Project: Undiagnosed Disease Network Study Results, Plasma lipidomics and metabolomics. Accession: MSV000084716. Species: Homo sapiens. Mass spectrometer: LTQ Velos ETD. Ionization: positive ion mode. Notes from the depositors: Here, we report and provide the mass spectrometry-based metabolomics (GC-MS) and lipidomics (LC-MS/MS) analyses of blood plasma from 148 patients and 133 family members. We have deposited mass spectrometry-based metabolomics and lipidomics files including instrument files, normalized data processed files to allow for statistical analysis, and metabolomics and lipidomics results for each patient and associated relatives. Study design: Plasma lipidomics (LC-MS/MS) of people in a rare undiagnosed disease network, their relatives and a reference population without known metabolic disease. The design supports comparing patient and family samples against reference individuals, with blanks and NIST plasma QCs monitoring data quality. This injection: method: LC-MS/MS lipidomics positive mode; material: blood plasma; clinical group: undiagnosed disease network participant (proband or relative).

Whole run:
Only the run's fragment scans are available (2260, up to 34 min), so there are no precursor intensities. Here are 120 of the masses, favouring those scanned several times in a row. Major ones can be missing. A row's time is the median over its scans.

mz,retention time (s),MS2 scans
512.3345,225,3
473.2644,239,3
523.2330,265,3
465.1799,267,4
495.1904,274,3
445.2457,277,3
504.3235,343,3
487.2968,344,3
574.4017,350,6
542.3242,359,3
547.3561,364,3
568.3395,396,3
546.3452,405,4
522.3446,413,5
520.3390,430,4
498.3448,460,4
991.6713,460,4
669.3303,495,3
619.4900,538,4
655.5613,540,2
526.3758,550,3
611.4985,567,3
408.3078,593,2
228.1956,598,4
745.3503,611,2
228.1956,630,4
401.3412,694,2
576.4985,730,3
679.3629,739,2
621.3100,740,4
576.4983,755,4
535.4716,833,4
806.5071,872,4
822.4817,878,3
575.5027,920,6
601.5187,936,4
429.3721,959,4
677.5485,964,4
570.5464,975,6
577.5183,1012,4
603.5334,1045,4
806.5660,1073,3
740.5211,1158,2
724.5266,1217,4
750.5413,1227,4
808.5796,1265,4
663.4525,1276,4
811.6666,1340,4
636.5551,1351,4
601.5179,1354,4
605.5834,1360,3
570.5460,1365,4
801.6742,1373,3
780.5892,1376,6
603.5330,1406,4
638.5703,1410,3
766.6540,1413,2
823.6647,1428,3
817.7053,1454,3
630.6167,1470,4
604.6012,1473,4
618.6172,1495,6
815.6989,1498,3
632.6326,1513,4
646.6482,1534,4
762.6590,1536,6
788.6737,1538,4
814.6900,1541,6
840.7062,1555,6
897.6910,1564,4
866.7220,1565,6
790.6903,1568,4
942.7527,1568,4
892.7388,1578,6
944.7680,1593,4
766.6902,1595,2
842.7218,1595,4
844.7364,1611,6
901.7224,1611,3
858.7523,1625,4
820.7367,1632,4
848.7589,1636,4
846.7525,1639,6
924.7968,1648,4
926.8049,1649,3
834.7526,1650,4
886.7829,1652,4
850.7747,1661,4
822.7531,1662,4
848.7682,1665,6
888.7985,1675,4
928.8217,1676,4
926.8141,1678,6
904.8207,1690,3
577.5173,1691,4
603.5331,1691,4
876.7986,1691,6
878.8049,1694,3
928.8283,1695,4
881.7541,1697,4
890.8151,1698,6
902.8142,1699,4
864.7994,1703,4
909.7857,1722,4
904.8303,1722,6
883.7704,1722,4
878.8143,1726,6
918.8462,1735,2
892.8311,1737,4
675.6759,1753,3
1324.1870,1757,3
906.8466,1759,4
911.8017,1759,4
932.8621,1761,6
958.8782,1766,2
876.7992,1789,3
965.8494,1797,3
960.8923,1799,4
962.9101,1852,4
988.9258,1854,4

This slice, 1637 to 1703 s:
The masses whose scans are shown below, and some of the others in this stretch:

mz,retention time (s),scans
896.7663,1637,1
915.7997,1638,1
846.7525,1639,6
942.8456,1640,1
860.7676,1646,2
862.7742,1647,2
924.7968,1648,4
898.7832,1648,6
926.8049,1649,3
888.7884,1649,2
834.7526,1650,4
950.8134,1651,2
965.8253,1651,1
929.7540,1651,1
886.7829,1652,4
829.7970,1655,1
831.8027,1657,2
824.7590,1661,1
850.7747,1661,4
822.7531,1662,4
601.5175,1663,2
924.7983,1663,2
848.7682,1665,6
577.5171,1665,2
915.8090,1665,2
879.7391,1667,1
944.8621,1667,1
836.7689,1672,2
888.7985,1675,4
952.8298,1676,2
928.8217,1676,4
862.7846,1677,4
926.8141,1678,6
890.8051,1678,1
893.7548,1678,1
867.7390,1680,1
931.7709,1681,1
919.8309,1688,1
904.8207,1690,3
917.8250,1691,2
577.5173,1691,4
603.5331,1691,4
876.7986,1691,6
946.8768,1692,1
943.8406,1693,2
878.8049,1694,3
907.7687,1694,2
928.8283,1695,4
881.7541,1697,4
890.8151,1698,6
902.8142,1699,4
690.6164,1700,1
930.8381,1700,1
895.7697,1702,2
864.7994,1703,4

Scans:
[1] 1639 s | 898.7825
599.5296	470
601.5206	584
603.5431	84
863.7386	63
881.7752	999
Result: Ion formula C57H104NO6+; adduct and structure open. Class: Glycerolipids.
Assigned peaks: m/z 601.5206 C39H69O4+; m/z 599.5296 C39H69NO3+•

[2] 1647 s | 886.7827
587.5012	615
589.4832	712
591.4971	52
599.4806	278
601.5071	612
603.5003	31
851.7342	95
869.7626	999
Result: Best ion formula, uncertain: C56H104NO6+. This scan alone may not settle the call.
Assigned peaks: m/z 869.7626 C56H101O6+; m/z 601.5071 C38H67NO4+•; m/z 591.4971 C37H67O5+; m/z 589.4832 C37H65O5+; m/z 587.5012 C38H67O4+

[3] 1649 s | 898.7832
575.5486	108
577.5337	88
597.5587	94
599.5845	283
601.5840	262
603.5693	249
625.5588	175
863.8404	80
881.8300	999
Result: Ion formula C57H104NO6+; adduct and structure open. This scan alone may not settle the call.

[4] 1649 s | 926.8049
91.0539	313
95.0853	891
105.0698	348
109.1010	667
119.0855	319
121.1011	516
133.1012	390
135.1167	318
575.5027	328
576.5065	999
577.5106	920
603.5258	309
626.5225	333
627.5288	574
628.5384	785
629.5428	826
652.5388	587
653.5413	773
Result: Ion formula C59H106NO6+; adduct and structure open. What was isolated is the M+2 isotope of that ion.

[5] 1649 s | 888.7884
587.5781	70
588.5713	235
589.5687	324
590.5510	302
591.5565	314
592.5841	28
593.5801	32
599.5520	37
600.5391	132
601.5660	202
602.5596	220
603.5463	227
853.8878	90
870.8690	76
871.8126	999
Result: Ion formula C56H104NO6+; adduct and structure open. What was isolated is the M+2 isotope of that ion.

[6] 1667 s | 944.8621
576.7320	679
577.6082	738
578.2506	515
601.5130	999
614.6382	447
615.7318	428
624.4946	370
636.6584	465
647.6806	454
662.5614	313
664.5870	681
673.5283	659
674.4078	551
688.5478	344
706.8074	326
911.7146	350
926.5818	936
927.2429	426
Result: Best ion formula, uncertain: C60H114NO6+.

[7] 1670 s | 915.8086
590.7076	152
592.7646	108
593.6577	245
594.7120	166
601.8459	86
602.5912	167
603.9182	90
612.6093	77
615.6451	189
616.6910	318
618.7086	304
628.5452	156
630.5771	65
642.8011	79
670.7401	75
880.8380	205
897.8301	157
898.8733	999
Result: Best ion formula, uncertain: C57H107N2O6+. Another ion of the same compound would help confirm this.

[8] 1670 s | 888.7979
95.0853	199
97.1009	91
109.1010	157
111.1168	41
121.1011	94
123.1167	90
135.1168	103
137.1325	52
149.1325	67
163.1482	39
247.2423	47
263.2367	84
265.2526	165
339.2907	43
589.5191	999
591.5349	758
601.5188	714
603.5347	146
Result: [M+NH4]+ of TG 53:3, C56H102O6 (rule-based lipid annotation).
Assigned peaks: m/z 603.5347 C39H71O4+; m/z 601.5188 C39H69O4+; m/z 591.5349 C38H71O4+; m/z 589.5191 C38H69O4+; m/z 339.2907 C21H39O3+; m/z 265.2526 C18H33O+; m/z 263.2367 C18H31O+; m/z 247.2423 C18H31+; m/z 149.1325 C11H17+; m/z 137.1325 C10H17+; m/z 135.1168 C10H15+; m/z 123.1167 C9H15+; m/z 121.1011 C9H13+; m/z 111.1168 C8H15+; m/z 109.1010 C8H13+; m/z 97.1009 C7H13+; m/z 95.0853 C7H11+

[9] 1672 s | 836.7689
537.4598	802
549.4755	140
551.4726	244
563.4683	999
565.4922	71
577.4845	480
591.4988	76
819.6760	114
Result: Best ion formula, uncertain: C52H102NO6+. Much of the strong signal is not assigned to this ion.

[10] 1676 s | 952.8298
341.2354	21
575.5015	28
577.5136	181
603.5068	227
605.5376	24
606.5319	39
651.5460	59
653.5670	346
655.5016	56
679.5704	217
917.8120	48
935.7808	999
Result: Ion formula C61H110NO6+; adduct and structure open. Much of the strong signal is not assigned to this ion.

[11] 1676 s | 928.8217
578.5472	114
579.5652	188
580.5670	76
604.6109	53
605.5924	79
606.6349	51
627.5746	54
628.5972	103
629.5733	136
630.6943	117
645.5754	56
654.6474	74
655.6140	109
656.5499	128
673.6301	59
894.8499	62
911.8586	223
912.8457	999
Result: Ion formula C59H108NO6+; adduct and structure open. What was isolated is the M+2 isotope of that ion.

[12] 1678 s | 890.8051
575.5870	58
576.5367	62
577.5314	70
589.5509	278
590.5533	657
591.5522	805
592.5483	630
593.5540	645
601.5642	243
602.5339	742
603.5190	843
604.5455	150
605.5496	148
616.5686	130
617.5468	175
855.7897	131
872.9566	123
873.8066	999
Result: Best ion formula, uncertain: C56H106NO6+. What was isolated is the M+2 isotope of that ion.

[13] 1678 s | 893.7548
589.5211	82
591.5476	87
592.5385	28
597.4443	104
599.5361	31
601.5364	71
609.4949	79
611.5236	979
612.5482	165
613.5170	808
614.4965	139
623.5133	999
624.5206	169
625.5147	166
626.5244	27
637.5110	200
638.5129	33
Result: Appears at about the same time as scan 8, and together they fit one molecule, C56H102O6, as [M+NH4]+ there and [M+Na]+ here. That would make the ion C56H102NaO6+.
Assigned peaks: m/z 625.5147 C39H70NaO4+; m/z 612.5482 C41H72O3+•; m/z 589.5211 C38H69O4+

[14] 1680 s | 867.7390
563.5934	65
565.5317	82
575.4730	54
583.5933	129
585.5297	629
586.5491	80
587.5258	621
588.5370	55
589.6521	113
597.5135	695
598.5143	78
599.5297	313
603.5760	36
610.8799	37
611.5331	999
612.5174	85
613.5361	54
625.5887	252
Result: Best ion formula, uncertain: C54H100NaO6+. This scan alone may not settle the call.

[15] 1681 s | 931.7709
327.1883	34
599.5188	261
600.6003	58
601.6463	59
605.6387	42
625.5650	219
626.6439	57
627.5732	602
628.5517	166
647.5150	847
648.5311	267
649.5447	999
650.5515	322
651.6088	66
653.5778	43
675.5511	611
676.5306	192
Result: Ion formula C59H104NaO6+; adduct and structure open. This scan alone may not settle the call.

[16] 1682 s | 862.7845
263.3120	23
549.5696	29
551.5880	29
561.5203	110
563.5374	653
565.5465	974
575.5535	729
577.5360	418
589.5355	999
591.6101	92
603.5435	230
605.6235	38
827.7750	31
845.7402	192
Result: Ion formula C54H104NO6+; adduct and structure open. This scan alone may not settle the call.

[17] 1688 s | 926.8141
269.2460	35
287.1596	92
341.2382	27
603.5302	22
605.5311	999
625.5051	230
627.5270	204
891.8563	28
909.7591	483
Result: Best ion formula, uncertain: C59H108NO6+. Much of the strong signal is not assigned to this ion.

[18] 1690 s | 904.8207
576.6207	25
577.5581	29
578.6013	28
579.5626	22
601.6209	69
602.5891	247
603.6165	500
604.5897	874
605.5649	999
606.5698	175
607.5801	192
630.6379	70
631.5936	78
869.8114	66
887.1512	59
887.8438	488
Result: Ion formula C57H108NO6+; adduct and structure open. What was isolated is the M+2 isotope of that ion.

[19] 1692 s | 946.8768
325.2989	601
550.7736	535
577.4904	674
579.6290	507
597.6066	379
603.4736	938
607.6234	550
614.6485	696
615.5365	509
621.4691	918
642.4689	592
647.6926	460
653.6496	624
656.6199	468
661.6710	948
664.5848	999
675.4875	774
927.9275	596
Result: Best ion formula, uncertain: C60H116NO6+.

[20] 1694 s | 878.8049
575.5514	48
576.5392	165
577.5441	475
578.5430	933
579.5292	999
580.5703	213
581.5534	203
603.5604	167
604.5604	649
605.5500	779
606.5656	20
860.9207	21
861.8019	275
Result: Ion formula C55H106NO6+; adduct and structure open. What was isolated is the M+2 isotope of that ion.

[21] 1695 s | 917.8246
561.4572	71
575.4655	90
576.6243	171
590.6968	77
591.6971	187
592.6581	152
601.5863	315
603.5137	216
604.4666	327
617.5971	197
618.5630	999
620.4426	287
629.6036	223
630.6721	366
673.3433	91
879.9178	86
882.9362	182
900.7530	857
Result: Best ion formula, uncertain: C57H109N2O6+. Another ion of the same compound would help confirm this.

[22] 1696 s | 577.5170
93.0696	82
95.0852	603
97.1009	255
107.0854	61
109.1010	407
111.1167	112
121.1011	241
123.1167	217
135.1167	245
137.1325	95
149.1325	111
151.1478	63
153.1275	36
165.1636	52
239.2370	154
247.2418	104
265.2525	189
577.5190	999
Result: Ion formula C37H69O4+; adduct and structure open. Class: Glycerolipids.
Assigned peaks: m/z 577.5190 C37H69O4+ (precursor); m/z 265.2525 C18H33O+; m/z 247.2418 C18H31+; m/z 239.2370 C16H31O+; m/z 165.1636 C12H21+; m/z 153.1275 C10H17O+; m/z 151.1478 C11H19+; m/z 149.1325 C11H17+; m/z 137.1325 C10H17+; m/z 135.1167 C10H15+; m/z 123.1167 C9H15+; m/z 121.1011 C9H13+; m/z 111.1167 C8H15+; m/z 109.1010 C8H13+; m/z 107.0854 C8H11+; m/z 97.1009 C7H13+; m/z 95.0852 C7H11+; m/z 93.0696 C7H9+

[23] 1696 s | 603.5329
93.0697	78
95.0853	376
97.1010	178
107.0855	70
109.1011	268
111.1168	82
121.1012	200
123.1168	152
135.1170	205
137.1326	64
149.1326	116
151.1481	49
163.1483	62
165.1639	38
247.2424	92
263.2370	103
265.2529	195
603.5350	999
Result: Ion formula C39H71O4+; adduct and structure open. Class: Glycerolipids.
Assigned peaks: m/z 603.5350 C39H71O4+ (precursor); m/z 265.2529 C18H33O+; m/z 263.2370 C18H31O+; m/z 247.2424 C18H31+; m/z 165.1639 C12H21+; m/z 163.1483 C12H19+; m/z 151.1481 C11H19+; m/z 149.1326 C11H17+; m/z 137.1326 C10H17+; m/z 135.1170 C10H15+; m/z 123.1168 C9H15+; m/z 121.1012 C9H13+; m/z 111.1168 C8H15+; m/z 109.1011 C8H13+; m/z 107.0855 C8H11+; m/z 97.1010 C7H13+; m/z 95.0853 C7H11+; m/z 93.0697 C7H9+

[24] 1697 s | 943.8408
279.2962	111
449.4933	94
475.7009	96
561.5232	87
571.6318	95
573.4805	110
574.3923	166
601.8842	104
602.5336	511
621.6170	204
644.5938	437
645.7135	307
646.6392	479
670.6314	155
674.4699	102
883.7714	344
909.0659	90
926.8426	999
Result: Best ion formula, uncertain: C59H111N2O6+. Another ion of the same compound would help confirm this.
Assigned peaks: m/z 926.8426 C59H110N2O5+•; m/z 883.7714 C57H103O6+; m/z 670.6314 C41H84NO5+; m/z 621.6170 C41H81O3+; m/z 602.5336 C35H72NO6+; m/z 561.5232 C37H69O3+

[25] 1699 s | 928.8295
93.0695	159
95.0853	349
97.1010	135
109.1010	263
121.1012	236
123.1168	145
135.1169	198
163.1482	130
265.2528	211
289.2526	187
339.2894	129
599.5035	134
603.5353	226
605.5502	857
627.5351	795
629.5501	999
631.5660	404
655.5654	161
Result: [M+NH4]+ of TG 56:4, C59H106O6 (rule-based lipid annotation). Sum composition; the individual chains are not resolved.
Assigned peaks: m/z 655.5654 C43H75O4+; m/z 631.5660 C41H75O4+; m/z 629.5501 C41H73O4+; m/z 627.5351 C41H71O4+; m/z 605.5502 C39H73O4+; m/z 603.5353 C39H71O4+; m/z 599.5035 C39H67O4+; m/z 339.2894 C21H39O3+; m/z 289.2526 C20H33O+; m/z 265.2528 C18H33O+; m/z 163.1482 C12H19+; m/z 135.1169 C10H15+; m/z 123.1168 C9H15+; m/z 121.1012 C9H13+; m/z 109.1010 C8H13+; m/z 97.1010 C7H13+; m/z 95.0853 C7H11+; m/z 93.0695 C7H9+

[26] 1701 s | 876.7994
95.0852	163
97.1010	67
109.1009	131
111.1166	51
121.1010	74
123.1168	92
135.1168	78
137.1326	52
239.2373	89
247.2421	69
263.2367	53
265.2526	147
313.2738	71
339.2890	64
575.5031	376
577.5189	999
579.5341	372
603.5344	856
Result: Lipid: TG 52:2 (C55H102O6, [M+NH4]+). Only the total of carbons and double bonds is known.
Assigned peaks: m/z 603.5344 C39H71O4+; m/z 579.5341 C37H71O4+; m/z 577.5189 C37H69O4+; m/z 575.5031 C37H67O4+; m/z 339.2890 C21H39O3+; m/z 313.2738 C19H37O3+; m/z 265.2526 C18H33O+; m/z 263.2367 C18H31O+; m/z 247.2421 C18H31+; m/z 239.2373 C16H31O+; m/z 137.1326 C10H17+; m/z 135.1168 C10H15+; m/z 123.1168 C9H15+; m/z 121.1010 C9H13+; m/z 111.1166 C8H15+; m/z 109.1009 C8H13+; m/z 97.1010 C7H13+; m/z 95.0852 C7H11+

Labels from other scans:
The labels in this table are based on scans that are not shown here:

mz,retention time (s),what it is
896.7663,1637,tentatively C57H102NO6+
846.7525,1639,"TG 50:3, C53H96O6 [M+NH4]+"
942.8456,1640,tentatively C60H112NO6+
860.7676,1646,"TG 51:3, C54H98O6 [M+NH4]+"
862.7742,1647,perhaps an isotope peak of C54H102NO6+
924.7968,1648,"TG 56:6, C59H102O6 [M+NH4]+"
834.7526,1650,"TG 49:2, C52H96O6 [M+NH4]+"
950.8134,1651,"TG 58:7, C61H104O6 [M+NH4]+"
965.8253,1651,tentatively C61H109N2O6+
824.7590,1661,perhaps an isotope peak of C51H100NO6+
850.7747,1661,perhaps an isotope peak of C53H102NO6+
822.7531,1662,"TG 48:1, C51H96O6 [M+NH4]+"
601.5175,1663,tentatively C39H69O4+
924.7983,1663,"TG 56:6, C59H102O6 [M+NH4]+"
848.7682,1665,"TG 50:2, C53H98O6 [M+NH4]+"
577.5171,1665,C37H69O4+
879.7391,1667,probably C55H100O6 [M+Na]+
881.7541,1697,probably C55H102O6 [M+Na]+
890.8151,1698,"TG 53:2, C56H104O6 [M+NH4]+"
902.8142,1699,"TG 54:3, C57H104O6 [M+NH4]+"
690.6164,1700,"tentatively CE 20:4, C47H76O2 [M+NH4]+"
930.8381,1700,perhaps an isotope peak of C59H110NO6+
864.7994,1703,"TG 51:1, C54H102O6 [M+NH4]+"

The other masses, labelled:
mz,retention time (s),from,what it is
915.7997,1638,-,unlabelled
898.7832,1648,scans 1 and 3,C57H104NO6+
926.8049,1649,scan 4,perhaps an isotope peak of C59H106NO6+
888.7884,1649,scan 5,perhaps an isotope peak of C56H104NO6+
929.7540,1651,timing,probably [M+Na]+ of the molecule that gives 924.7968 (TG 56:6)
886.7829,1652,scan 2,tentatively C56H104NO6+
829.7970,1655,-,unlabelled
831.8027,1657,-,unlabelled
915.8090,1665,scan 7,tentatively C57H107N2O6+
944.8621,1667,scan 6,tentatively C60H114NO6+
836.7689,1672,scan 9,tentatively C52H102NO6+ (the spectrum may be mixed)
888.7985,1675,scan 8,"TG 53:3, C56H102O6 [M+NH4]+"
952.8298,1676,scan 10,probably C61H110NO6+ (the spectrum may be mixed)
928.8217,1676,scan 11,perhaps an isotope peak of C59H108NO6+
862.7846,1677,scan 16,probably C54H104NO6+
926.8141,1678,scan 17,tentatively C59H108NO6+ (the spectrum may be mixed)
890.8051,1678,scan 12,perhaps an isotope peak of C56H106NO6+
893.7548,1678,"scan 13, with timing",probably [M+Na]+ of the molecule that gives 888.7985 (TG 53:3)
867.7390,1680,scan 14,tentatively C54H100NaO6+
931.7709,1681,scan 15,probably C59H104NaO6+
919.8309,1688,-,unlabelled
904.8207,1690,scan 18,perhaps an isotope peak of C57H108NO6+
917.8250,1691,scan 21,tentatively C57H109N2O6+
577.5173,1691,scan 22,C37H69O4+
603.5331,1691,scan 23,C39H71O4+
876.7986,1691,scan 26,"TG 52:2, C55H102O6 [M+NH4]+"
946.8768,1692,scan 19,tentatively C60H116NO6+
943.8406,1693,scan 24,tentatively C59H111N2O6+
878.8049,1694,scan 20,perhaps an isotope peak of C55H106NO6+
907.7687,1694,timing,probably [M+Na]+ of the molecule that gives 902.8142 (TG 54:3)
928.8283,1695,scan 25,"TG 56:4, C59H106O6 [M+NH4]+"
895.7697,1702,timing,probably [M+Na]+ of the molecule that gives 890.8151 (TG 53:2)

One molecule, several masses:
- At 1648 s, 2 masses probably come from one molecule, TG 56:6 (C59H102O6): 924.7968 [M+NH4]+ and 929.7540 [M+Na]+.
- At 1675 s, 2 masses probably come from one molecule, TG 53:3 (C56H102O6): 888.7985 [M+NH4]+ and 893.7548 [M+Na]+.
- At 1698 s, 2 masses probably come from one molecule, TG 53:2 (C56H104O6): 890.8151 [M+NH4]+ and 895.7697 [M+Na]+.
- At 1699 s, 2 masses probably come from one molecule, TG 54:3 (C57H104O6): 902.8142 [M+NH4]+ and 907.7687 [M+Na]+.